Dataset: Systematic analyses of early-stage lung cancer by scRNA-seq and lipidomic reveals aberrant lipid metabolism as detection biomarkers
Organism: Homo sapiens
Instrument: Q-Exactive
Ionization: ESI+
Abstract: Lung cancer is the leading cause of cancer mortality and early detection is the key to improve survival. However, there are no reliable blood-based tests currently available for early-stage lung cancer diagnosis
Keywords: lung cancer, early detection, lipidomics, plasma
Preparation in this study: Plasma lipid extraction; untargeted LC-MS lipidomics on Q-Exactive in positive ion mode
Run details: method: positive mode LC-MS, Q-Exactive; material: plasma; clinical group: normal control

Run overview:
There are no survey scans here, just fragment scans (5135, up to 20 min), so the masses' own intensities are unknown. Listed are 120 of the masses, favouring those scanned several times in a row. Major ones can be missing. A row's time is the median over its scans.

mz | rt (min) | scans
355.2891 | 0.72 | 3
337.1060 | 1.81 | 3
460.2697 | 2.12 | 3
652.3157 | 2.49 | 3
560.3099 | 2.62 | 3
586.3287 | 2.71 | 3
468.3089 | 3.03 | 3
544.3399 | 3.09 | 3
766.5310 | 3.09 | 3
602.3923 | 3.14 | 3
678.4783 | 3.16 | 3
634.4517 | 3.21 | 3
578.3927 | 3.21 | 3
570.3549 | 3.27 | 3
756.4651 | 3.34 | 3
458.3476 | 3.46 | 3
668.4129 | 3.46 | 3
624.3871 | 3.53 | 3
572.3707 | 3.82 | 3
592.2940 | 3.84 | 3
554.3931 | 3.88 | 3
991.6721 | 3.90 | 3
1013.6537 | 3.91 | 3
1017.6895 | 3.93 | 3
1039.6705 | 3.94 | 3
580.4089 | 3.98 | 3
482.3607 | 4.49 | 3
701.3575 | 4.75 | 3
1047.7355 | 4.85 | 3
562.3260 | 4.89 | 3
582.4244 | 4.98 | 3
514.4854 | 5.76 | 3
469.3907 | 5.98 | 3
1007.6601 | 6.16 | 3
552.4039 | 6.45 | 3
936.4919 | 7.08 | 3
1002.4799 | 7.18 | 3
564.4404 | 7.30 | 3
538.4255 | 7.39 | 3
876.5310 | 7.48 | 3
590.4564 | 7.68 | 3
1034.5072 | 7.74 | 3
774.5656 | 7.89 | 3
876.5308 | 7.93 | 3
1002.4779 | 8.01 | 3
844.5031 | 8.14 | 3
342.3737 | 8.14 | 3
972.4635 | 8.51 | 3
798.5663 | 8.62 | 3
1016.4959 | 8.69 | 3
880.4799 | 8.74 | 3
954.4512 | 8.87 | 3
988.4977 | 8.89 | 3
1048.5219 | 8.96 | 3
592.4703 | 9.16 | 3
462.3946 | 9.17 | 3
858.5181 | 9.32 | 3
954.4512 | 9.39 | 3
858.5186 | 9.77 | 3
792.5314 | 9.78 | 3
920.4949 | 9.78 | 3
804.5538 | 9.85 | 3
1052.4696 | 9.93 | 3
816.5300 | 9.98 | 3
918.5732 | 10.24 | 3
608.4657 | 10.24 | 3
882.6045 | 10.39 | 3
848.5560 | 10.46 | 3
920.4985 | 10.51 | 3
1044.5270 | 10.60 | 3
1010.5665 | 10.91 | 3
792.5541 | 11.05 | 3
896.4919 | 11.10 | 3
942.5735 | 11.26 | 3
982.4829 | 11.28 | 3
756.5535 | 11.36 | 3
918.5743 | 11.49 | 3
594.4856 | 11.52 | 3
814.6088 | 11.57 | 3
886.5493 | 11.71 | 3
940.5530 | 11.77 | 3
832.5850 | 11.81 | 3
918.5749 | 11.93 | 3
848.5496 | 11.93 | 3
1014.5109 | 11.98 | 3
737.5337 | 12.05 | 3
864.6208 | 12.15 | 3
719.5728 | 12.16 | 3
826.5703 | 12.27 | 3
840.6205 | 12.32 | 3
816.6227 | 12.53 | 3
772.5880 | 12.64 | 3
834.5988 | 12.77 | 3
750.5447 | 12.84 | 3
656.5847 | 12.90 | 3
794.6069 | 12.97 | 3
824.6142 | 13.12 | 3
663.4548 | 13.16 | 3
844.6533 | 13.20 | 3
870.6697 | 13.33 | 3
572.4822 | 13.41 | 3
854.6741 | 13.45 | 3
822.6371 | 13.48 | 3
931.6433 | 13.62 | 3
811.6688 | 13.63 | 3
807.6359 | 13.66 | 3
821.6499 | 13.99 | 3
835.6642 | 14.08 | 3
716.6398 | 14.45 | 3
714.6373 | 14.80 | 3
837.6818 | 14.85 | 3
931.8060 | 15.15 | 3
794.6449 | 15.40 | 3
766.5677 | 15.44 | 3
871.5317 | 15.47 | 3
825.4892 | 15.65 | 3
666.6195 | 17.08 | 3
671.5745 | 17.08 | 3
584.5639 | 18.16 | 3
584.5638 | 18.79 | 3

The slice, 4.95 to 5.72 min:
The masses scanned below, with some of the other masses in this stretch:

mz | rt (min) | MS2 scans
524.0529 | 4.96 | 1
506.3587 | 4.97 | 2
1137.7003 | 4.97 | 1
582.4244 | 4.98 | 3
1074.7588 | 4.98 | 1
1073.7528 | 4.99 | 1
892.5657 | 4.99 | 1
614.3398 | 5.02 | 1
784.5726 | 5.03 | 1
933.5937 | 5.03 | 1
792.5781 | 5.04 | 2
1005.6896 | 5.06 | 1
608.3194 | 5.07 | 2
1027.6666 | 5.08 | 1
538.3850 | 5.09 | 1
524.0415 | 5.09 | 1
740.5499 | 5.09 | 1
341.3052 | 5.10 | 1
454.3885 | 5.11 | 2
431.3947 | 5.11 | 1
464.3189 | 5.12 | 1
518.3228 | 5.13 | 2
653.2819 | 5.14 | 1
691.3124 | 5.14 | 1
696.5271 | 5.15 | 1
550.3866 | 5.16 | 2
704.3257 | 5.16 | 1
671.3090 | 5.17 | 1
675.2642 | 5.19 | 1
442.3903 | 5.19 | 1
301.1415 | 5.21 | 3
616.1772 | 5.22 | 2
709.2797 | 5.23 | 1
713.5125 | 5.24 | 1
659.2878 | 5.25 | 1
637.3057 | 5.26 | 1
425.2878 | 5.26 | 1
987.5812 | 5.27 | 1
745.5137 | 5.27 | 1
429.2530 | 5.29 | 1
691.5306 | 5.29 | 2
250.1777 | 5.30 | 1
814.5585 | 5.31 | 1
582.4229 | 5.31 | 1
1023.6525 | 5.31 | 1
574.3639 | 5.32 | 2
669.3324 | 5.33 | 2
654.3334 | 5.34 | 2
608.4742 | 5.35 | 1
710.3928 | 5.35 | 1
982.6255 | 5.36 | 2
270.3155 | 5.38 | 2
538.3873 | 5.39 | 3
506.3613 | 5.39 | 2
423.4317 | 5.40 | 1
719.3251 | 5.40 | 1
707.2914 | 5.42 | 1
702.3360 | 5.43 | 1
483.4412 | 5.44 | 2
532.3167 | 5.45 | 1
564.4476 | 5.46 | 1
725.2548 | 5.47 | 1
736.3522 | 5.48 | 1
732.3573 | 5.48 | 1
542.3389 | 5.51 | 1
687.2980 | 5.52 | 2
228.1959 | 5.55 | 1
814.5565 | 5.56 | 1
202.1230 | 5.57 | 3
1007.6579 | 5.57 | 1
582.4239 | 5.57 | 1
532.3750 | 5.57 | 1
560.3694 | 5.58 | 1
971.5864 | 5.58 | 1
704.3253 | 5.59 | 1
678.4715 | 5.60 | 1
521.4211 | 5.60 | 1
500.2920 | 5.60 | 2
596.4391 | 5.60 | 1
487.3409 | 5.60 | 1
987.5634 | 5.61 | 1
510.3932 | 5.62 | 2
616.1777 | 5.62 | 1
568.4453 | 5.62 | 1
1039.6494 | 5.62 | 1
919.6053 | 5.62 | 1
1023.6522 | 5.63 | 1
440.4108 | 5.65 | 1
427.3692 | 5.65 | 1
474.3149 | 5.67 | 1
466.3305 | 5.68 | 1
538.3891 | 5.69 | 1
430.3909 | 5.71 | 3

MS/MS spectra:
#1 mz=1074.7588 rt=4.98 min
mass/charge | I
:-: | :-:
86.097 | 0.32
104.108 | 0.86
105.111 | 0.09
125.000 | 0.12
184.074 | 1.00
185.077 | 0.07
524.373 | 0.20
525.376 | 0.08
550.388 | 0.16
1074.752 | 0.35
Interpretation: Fragments with one fitting formula: 104.108 C5H14NO+, 86.097 C5H12N+. Commonly read as 104.108 (choline), though other structures fit. No formula scored well. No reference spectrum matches.

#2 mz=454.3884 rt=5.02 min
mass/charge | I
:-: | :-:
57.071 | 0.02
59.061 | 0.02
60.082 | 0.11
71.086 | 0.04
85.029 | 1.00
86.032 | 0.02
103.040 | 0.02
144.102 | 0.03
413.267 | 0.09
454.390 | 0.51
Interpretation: Fragments are those of a acylcarnitine. Mass fits CAR 20:1, C27H51NO4, as [M+H]+.
Peaks:
- m/z 454.390 C27H52NO4+ (precursor)
- m/z 85.029 C4H5O2+
- m/z 60.082 C3H10N+

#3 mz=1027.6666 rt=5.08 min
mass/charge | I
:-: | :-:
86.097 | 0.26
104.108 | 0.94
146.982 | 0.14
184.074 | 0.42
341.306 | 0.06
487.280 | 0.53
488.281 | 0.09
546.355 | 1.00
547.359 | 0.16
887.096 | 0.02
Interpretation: Fragments with one fitting formula: 104.108 C5H14NO+, 86.097 C5H12N+. Commonly read as 104.108 (choline), though other structures fit. No formula scored well. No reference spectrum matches.

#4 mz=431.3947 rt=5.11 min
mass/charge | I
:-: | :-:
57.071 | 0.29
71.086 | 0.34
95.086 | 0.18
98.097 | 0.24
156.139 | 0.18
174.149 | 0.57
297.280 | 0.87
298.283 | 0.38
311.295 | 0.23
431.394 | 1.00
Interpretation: Fragments with one fitting formula: 98.097 C6H12N+, 95.086 C7H11+, 71.086 C5H11+, 57.071 C4H9+. No formula scored well. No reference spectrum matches.

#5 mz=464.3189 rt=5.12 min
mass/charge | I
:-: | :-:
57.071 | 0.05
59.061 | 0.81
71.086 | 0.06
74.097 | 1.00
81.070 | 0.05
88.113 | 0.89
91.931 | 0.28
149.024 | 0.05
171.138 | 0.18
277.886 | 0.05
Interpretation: Fragments with one fitting formula: 88.113 C5H14N+, 74.097 C4H12N+, 71.086 C5H11+, 59.061 C2H7N2+. No formula scored well. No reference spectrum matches.

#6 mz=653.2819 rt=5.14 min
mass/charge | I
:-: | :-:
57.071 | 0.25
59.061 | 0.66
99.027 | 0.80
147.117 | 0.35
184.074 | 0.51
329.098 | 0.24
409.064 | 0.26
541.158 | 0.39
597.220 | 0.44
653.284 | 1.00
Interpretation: The ion is best explained as C36H40F3N2O6+.
Peaks:
- m/z 653.284 C36H40F3N2O6+ (precursor)
- m/z 597.220 C32H32F3N2O6+ loss of C4H8
- m/z 541.158 C28H24F3N2O6+ loss of C8H16
- m/z 147.117 C11H15+
- m/z 99.027 C2H5F2O2+
- m/z 59.061 C2H7N2+
- m/z 57.071 C4H9+

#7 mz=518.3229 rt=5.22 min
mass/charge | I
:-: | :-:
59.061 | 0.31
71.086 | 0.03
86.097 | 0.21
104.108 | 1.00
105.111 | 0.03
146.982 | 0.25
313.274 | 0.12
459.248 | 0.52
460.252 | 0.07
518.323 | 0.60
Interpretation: C24H50NO7P, seen as [M+Na]+: LPC 16:0.
Peaks:
- m/z 518.323 C24H50NNaO7P+ (precursor)
- m/z 459.248 C21H41NaO7P+ loss of C3H9N
- m/z 313.274 C19H37O3+
- m/z 146.982 C2H5NaO4P+
- m/z 104.108 C5H14NO+
- m/z 86.097 C5H12N+
- m/z 71.086 C5H11+

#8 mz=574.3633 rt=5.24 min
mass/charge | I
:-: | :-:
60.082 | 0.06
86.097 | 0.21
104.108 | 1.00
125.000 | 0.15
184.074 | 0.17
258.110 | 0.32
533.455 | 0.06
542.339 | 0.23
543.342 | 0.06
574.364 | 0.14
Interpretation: Best ion formula, uncertain: C28H58KNO6P+.
Peaks:
- m/z 574.364 C28H58KNO6P+ (precursor)
- m/z 542.339 C27H54KNO5P+ loss of CH4O
- m/z 104.108 C5H14NO+
- m/z 86.097 C5H12N+
- m/z 60.082 C3H10N+

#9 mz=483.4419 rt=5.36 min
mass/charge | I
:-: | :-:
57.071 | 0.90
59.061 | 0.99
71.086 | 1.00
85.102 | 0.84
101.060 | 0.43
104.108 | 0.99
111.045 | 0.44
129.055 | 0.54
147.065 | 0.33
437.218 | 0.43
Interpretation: Fragments with one fitting formula: 104.108 C5H14NO+, 85.102 C6H13+, 71.086 C5H11+, 59.061 C2H7N2+, 57.071 C4H9+. Commonly read as 104.108 (choline), though other structures fit. No formula scored well. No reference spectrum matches.

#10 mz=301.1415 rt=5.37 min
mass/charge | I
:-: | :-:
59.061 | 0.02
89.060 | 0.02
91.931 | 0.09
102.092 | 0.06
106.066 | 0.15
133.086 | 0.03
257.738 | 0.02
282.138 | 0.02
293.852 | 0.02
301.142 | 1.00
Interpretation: Fragments with one fitting formula: 106.066 C7H8N+, 89.060 C4H9O2+, 59.061 C2H7N2+. Commonly read as 89.060 (polyethylene glycol unit), though other structures fit. No formula scored well. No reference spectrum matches.

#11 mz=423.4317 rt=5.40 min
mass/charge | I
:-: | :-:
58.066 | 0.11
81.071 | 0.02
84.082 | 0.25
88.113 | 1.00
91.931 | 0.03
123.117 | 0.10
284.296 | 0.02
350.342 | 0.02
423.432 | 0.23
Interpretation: [M+H]+ of C27H54N2O; probably N-(2,2,6,6-tetramethylpiperidin-4-yl)octadecanamide, CCCCCCCCCCCCCCCCCC(=O)NC1CC(C)(C)NC(C)(C)C1 or a near isomer.
Peaks:
- m/z 423.432 C27H55N2O+ (precursor)
- m/z 123.117 C9H15+
- m/z 88.113 C5H14N+
- m/z 84.082 C5H10N+
- m/z 58.066 C3H8N+

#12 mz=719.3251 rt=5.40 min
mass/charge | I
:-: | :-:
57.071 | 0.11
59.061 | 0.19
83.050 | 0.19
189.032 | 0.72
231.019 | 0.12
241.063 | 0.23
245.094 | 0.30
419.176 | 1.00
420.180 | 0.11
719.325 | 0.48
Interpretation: Fragments with one fitting formula: 59.061 C2H7N2+, 57.071 C4H9+. No formula scored well. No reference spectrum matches.

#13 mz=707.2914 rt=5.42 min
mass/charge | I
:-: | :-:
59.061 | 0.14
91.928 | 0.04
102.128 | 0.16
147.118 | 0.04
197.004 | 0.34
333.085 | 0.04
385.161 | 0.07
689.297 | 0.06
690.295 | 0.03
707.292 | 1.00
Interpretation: Fragments with one fitting formula: 147.118 C11H15+, 102.128 C6H16N+, 59.061 C2H7N2+. No formula scored well. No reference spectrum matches.

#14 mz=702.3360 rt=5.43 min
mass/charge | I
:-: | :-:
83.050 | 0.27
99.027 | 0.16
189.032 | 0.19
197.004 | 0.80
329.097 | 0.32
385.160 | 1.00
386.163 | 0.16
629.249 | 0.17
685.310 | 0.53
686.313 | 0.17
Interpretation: Neutral losses: NH3 to 685.310. Candidate ion formulas, none certain: C40H46F2N3O6+ 0.68. If C40H46F2N3O6+: assigned product ions: 685.310 C40H43F2N2O6+, 629.249 C36H35F2N2O6+, 99.027 C2H5F2O2+, 83.050 C5H7O+. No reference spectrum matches.

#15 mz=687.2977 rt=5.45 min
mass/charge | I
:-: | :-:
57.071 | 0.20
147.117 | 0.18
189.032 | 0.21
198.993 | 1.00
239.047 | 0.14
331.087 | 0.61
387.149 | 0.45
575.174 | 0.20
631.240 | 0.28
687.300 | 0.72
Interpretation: Neutral losses: C4H8 to 631.240. Fragments with one fitting formula: 147.117 C11H15+, 57.071 C4H9+. No formula scored well. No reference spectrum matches.

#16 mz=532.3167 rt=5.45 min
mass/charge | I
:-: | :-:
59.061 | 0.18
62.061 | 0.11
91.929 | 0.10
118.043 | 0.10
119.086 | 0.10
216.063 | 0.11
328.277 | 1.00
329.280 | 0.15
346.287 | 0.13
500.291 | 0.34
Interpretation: Neutral losses: CH4O to 500.291. Fragments with one fitting formula: 119.086 C9H11+, 62.061 C2H8NO+, 59.061 C2H7N2+. No formula scored well. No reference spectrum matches.

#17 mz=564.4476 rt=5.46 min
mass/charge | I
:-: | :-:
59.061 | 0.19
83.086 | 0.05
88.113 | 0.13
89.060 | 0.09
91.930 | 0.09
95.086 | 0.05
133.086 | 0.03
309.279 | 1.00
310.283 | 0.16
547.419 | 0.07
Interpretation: [M+NH4]+ of C30H58O8; probably CCCCCCCCC=CCCCCCCCC(=O)OCCOCCOCCOCCOCCOCCO or a near isomer. Class: Fatty Acyls.
Peaks:
- m/z 309.279 C20H37O2+
- m/z 95.086 C7H11+
- m/z 83.086 C6H11+

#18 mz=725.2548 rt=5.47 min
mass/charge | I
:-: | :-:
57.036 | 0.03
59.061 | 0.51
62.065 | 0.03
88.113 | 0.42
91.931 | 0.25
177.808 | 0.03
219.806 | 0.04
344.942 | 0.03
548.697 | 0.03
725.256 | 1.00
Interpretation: Fragments with one fitting formula: 88.113 C5H14N+, 59.061 C2H7N2+. No formula scored well. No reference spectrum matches.

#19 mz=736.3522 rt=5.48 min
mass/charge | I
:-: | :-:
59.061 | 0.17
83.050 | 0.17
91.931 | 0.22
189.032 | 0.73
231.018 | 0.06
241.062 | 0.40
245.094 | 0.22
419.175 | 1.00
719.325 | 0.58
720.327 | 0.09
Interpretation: Fragments with one fitting formula: 59.061 C2H7N2+. No formula scored well. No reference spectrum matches.

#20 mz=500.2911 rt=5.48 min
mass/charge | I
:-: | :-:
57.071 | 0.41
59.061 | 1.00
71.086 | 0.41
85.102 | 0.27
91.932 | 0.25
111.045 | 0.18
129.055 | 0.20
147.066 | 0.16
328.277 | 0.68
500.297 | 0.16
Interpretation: Fragments with one fitting formula: 85.102 C6H13+, 71.086 C5H11+, 59.061 C2H7N2+, 57.071 C4H9+. No formula scored well. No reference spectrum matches.

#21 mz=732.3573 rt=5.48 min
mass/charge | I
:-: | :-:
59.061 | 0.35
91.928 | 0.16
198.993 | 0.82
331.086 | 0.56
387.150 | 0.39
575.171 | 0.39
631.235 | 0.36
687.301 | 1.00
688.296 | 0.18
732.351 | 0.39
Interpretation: Neutral losses: C2H7N to 687.301. Fragments with one fitting formula: 59.061 C2H7N2+. No formula scored well. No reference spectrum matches.

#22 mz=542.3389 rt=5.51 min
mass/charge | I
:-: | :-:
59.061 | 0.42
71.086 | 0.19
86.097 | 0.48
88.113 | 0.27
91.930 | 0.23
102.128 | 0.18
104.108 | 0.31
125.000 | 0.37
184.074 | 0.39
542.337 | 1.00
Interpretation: Fragments with one fitting formula: 104.108 C5H14NO+, 102.128 C6H16N+, 88.113 C5H14N+, 86.097 C5H12N+, 71.086 C5H11+, 59.061 C2H7N2+. Commonly read as 104.108 (choline), though other structures fit. No formula scored well. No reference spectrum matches.

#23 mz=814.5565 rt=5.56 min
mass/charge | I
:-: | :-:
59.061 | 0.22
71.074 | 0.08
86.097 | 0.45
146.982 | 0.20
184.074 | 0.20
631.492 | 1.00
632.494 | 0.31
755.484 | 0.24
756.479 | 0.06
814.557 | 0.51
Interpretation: Likely the lipid PC 34:1;O2 (C42H82NO10P, [M+Na]+).
Peaks:
- m/z 814.557 C42H82NNaO10P+ (precursor)
- m/z 756.479 C38H72NNaO10P+ loss of C4H10
- m/z 755.484 C39H73NaO10P+ loss of C3H9N
- m/z 146.982 C2H5NaO4P+
- m/z 86.097 C5H12N+

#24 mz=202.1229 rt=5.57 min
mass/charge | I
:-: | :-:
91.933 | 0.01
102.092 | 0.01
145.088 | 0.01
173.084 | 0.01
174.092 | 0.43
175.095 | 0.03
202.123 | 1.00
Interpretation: Tentatively 6-ethoxy-2,4-dimethylquinoline, CCOc1ccc2nc(C)cc(C)c2c1 (C13H15NO, [M+H]+).
Candidates for C13H15NO [M+H]+, with the chance of each:
- 0.66 6-ethoxy-2,4-dimethylquinoline, CCOc1ccc2nc(C)cc(C)c2c1
- 0.34 none of these
Peaks:
- m/z 202.123 C13H16NO+ (precursor)
- m/z 174.092 C11H12NO+ loss of C2H4

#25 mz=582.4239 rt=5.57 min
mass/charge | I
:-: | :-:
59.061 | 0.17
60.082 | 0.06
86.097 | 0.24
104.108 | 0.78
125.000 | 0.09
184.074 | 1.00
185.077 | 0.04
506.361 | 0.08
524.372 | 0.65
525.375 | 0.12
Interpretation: Fragments with one fitting formula: 104.108 C5H14NO+, 86.097 C5H12N+, 60.082 C3H10N+, 59.061 C2H7N2+. Commonly read as 104.108 (choline), though other structures fit. No formula scored well. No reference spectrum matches.

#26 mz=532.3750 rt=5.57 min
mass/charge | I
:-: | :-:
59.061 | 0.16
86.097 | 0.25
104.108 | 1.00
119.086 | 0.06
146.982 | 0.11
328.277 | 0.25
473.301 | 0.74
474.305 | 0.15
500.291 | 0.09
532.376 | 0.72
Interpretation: Level 3: C26H56NO6P | [M+Na]+ | LPC O-18:0 or isomer. Compound class: ether lysophosphatidylcholine.
Peaks:
- m/z 532.376 C26H56NNaO6P+ (precursor)
- m/z 473.301 C23H47NaO6P+ loss of C3H9N
- m/z 146.982 C2H5NaO4P+
- m/z 104.108 C5H14NO+
- m/z 86.097 C5H12N+

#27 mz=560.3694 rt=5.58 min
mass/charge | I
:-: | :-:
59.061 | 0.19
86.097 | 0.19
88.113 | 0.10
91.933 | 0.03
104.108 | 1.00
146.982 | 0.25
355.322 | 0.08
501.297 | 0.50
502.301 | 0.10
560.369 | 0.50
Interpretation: Likely the lipid LPC 19:0 (C27H56NO7P, [M+Na]+).
Peaks:
- m/z 560.369 C27H56NNaO7P+ (precursor)
- m/z 501.297 C24H47NaO7P+ loss of C3H9N
- m/z 355.322 C22H43O3+
- m/z 146.982 C2H5NaO4P+
- m/z 104.108 C5H14NO+
- m/z 88.113 C5H14N+
- m/z 86.097 C5H12N+

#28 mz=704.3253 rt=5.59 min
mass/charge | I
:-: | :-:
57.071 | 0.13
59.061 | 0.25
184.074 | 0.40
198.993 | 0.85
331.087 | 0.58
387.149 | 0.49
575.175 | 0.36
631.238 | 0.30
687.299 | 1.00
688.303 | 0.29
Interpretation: Neutral losses: NH3 to 687.299. Candidate ion formulas, none certain: C38H44F2N5O6+ 0.84. If C38H44F2N5O6+: assigned ions: 687.299 C38H41F2N4O6+, 631.238 C34H33F2N4O6+, 575.175 C30H25F2N4O6+, 59.061 C2H7N2+, 57.071 C4H9+. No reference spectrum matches.

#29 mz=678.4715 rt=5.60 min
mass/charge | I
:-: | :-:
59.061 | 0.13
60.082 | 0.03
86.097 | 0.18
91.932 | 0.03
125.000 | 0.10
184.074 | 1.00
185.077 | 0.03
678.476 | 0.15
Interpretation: The ion is C35H69NO9P+. Class: Glycerophospholipids.
Peaks:
- m/z 678.476 C35H69NO9P+ (precursor)
- m/z 125.000 C2H6O4P+
- m/z 86.097 C5H12N+

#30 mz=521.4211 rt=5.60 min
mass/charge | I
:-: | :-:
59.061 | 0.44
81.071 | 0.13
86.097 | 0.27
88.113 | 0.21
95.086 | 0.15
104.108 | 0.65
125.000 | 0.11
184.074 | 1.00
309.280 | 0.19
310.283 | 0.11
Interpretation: Fragments with one fitting formula: 104.108 C5H14NO+, 95.086 C7H11+, 88.113 C5H14N+, 86.097 C5H12N+, 81.071 C6H9+, 59.061 C2H7N2+. Commonly read as 104.108 (choline), though other structures fit. No formula scored well. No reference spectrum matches.

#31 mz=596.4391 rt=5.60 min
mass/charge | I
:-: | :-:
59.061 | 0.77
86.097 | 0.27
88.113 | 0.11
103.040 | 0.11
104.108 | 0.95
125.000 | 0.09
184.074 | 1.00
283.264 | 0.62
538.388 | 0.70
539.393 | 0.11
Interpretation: Fragments with one fitting formula: 104.108 C5H14NO+, 103.040 C4H7O3+, 88.113 C5H14N+, 86.097 C5H12N+, 59.061 C2H7N2+. Commonly read as 104.108 (choline), though other structures fit. No formula scored well. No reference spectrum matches.

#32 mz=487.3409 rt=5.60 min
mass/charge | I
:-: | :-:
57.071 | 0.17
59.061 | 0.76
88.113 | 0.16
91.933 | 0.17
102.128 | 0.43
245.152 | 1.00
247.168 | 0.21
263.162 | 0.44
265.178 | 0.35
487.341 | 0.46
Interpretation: Fragments with one fitting formula: 102.128 C6H16N+, 88.113 C5H14N+, 59.061 C2H7N2+, 57.071 C4H9+. No formula scored well. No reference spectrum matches.

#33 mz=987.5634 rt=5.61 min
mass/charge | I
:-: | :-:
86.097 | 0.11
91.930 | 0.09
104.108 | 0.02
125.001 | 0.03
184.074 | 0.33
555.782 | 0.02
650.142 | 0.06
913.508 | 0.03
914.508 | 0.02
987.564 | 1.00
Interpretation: Fragments with one fitting formula: 104.108 C5H14NO+, 86.097 C5H12N+. No formula scored well. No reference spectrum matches.

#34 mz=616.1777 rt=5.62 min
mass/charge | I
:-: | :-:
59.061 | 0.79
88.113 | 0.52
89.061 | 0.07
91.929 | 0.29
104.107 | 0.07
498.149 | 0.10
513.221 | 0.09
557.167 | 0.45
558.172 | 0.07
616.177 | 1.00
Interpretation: Fragments with one fitting formula: 104.107 C5H14NO+, 89.061 C4H9O2+, 88.113 C5H14N+, 59.061 C2H7N2+. No formula scored well. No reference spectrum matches.

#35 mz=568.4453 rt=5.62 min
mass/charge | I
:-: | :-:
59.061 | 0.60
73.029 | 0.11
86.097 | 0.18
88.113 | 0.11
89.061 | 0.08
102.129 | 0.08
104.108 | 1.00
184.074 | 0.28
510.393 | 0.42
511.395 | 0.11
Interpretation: Best ion formula, uncertain: C28H63N3O6P+.
Peaks:
- m/z 510.393 C26H57NO6P+ loss of C2H6N2
- m/z 104.108 C5H14NO+
- m/z 102.129 C6H16N+
- m/z 88.113 C5H14N+
- m/z 86.097 C5H12N+
- m/z 73.029 C3H5O2+
- m/z 59.061 C2H7N2+

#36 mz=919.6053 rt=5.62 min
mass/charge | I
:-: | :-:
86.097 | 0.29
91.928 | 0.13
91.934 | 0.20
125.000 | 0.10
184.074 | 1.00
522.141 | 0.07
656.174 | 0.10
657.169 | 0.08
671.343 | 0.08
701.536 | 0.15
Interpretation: Fragments with one fitting formula: 86.097 C5H12N+. No formula scored well. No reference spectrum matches.

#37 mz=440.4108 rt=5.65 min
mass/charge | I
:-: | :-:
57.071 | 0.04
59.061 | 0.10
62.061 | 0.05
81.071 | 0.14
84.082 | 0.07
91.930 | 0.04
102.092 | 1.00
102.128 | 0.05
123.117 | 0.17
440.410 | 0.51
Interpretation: Candidate ion formulas, none certain: C27H54NO3+ 0.68. If right, neutral C27H53NO3, [M+H]+. If C27H54NO3+: fragment formulas: 123.117 C9H15+, 102.128 C6H16N+, 102.092 C5H12NO+, 84.082 C5H10N+, 81.071 C6H9+, 62.061 C2H8NO+, 57.071 C4H9+. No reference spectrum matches. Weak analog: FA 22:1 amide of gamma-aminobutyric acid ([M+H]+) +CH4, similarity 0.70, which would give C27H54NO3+.

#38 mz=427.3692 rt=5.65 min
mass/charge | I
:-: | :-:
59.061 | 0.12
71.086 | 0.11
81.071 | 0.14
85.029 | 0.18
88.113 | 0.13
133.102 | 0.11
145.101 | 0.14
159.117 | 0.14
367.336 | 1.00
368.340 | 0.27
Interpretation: Fragments with one fitting formula: 159.117 C12H15+, 133.102 C10H13+, 88.113 C5H14N+, 85.029 C4H5O2+, 81.071 C6H9+, 71.086 C5H11+, 59.061 C2H7N2+. Candidate ion formulas, none certain: C28H47N2O+ 0.39. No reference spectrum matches.

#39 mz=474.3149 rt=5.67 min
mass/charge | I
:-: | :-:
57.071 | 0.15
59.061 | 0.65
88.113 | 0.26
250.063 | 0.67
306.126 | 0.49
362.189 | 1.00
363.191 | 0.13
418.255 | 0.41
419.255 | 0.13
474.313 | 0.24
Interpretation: Best ion formula, uncertain: C28H45NO3P+. A better scan would help confirm this.
Candidates for C28H44NO3P [M+H]+, with the chance of each:
- 0.11 CC(C)(C)c1ccc(OP(N)(=O)Oc2ccc(C(C)(C)C)cc2C(C)(C)C)c(C(C)(C)C)c1 (in silico)
- 0.89 none of these
Peaks:
- m/z 474.313 C28H45NO3P+ (precursor)
- m/z 418.255 C24H37NO3P+ loss of C4H8
- m/z 362.189 C20H29NO3P+ loss of C8H16
- m/z 306.126 C16H21NO3P+ loss of C12H24
- m/z 250.063 C12H13NO3P+
- m/z 88.113 C5H14N+
- m/z 57.071 C4H9+

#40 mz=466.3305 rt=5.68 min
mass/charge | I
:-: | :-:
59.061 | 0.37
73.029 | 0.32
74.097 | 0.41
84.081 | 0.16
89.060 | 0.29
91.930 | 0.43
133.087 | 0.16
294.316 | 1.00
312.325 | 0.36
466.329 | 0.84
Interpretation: Best ion formula, uncertain: C23H49NO6P+.
Peaks:
- m/z 466.329 C23H49NO6P+ (precursor)
- m/z 294.316 C20H40N+ loss of C3H9O6P
- m/z 84.081 C5H10N+
- m/z 74.097 C4H12N+
- m/z 73.029 C3H5O2+

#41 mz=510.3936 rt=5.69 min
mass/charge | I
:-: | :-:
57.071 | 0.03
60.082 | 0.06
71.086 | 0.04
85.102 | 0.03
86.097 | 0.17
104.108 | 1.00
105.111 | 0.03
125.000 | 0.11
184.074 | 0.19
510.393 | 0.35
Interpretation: Comes out with scan 26, and the two masses fit one molecule, C26H56NO6P, as [M+Na]+ there and [M+H]+ here. C26H56NO6P, seen as [M+H]+: LPC O-18:0.
Peaks:
- m/z 510.393 C26H57NO6P+ (precursor)
- m/z 125.000 C2H6O4P+
- m/z 104.108 C5H14NO+
- m/z 86.097 C5H12N+
- m/z 85.102 C6H13+
- m/z 71.086 C5H11+
- m/z 60.082 C3H10N+
- m/z 57.071 C4H9+

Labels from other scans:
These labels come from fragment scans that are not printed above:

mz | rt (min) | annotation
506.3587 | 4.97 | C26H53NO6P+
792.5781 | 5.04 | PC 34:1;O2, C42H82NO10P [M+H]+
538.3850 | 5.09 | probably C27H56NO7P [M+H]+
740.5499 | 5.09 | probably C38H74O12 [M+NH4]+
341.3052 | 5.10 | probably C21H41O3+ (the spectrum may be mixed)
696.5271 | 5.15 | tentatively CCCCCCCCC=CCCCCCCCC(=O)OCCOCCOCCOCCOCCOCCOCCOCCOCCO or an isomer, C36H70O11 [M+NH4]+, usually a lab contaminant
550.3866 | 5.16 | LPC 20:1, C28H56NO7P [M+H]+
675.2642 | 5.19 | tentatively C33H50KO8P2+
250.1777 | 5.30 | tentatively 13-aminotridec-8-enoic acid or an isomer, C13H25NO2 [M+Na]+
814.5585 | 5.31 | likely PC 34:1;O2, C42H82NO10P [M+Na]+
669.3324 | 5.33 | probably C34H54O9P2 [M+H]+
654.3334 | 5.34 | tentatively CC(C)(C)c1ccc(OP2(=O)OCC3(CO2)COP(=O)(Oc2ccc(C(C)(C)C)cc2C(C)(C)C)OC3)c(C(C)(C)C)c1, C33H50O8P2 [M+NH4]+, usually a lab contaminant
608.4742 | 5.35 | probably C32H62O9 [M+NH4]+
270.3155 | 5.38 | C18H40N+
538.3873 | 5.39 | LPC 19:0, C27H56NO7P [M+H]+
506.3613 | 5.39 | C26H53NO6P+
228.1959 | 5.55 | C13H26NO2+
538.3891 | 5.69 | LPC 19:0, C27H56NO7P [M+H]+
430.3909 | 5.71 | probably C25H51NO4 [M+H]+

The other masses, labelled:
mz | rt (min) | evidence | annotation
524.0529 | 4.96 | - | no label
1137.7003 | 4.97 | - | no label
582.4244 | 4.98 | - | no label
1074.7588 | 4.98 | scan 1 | no label
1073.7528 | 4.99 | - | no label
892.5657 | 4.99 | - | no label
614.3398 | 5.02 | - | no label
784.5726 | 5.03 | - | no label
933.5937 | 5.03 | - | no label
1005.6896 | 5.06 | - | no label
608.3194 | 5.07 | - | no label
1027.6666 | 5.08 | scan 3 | no label
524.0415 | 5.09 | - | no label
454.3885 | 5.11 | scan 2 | CAR 20:1, C27H51NO4 [M+H]+
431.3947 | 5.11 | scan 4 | no label
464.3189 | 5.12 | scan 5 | no label
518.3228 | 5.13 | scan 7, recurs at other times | putatively LPC 16:0, C24H50NO7P [M+Na]+ (perhaps background, or a peak's tail)
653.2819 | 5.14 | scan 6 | C36H40F3N2O6+
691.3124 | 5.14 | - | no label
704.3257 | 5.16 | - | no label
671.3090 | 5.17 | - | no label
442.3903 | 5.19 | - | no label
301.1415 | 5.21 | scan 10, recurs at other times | no label (perhaps background, or a peak's tail)
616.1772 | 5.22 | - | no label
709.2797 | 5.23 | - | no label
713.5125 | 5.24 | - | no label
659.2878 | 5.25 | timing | probably [M+Na]+ of the molecule that gives 654.3334 (C33H50O8P2), usually a lab contaminant
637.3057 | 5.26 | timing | probably [M+H]+ of the molecule that gives 654.3334 (C33H50O8P2), usually a lab contaminant
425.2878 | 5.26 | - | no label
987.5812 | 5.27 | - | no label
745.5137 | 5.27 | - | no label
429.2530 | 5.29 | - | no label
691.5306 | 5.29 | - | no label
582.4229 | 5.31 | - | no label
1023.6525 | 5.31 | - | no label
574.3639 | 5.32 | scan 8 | tentatively C28H58KNO6P+
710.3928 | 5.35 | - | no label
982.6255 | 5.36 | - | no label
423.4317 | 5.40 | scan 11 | likely N-(2,2,6,6-tetramethylpiperidin-4-yl)octadecanamide or an isomer, C27H54N2O [M+H]+, usually a lab contaminant
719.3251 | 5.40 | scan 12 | no label
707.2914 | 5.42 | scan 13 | no label
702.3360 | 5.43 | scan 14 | no label
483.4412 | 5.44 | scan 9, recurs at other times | no label (perhaps background, or a peak's tail)
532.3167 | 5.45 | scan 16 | no label
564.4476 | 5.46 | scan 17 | likely CCCCCCCCC=CCCCCCCCC(=O)OCCOCCOCCOCCOCCOCCO or an isomer, C30H58O8 [M+NH4]+, usually a lab contaminant
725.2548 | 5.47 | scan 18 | no label
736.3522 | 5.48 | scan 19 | no label
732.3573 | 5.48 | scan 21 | no label
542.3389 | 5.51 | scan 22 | no label
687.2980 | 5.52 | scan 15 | no label
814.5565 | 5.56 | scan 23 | likely PC 34:1;O2, C42H82NO10P [M+Na]+
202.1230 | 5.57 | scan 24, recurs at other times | tentatively 6-ethoxy-2,4-dimethylquinoline, C13H15NO [M+H]+ (perhaps background, or a peak's tail)
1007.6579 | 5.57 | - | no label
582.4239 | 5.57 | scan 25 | no label
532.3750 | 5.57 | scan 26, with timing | probably [M+Na]+ of the molecule that gives 510.3932 (putatively LPC O-18:0)
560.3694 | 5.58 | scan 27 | likely LPC 19:0, C27H56NO7P [M+Na]+
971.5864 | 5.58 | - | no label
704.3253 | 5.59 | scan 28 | no label
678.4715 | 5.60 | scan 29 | C35H69NO9P+
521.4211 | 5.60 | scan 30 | no label
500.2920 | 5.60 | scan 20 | no label
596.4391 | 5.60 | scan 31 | no label
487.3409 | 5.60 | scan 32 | no label
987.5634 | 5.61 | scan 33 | no label
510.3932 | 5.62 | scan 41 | putatively LPC O-18:0, C26H56NO6P [M+H]+
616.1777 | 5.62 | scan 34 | no label
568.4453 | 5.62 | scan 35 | tentatively C28H63N3O6P+
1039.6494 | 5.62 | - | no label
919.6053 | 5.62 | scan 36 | no label
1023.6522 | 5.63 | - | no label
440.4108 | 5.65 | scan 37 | no label
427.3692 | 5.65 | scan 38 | no label
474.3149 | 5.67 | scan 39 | tentatively C28H45NO3P+
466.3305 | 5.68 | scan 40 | tentatively C23H49NO6P+

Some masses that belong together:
- At 5.34 min, 3 masses probably come from one molecule, tentatively CC(C)(C)c1ccc(OP2(=O)OCC3(CO2)COP(=O)(Oc2ccc(C(C)(C)C)cc2C(C)(C)C)OC3)c(C(C)(C)C)c1 (C33H50O8P2), usually a lab contaminant: 654.3334 [M+NH4]+, 637.3057 [M+H]+ and 659.2878 [M+Na]+.
- At 5.62 min, 2 masses probably come from one molecule, putatively LPC O-18:0 (C26H56NO6P): 510.3932 [M+H]+ and 532.3750 [M+Na]+.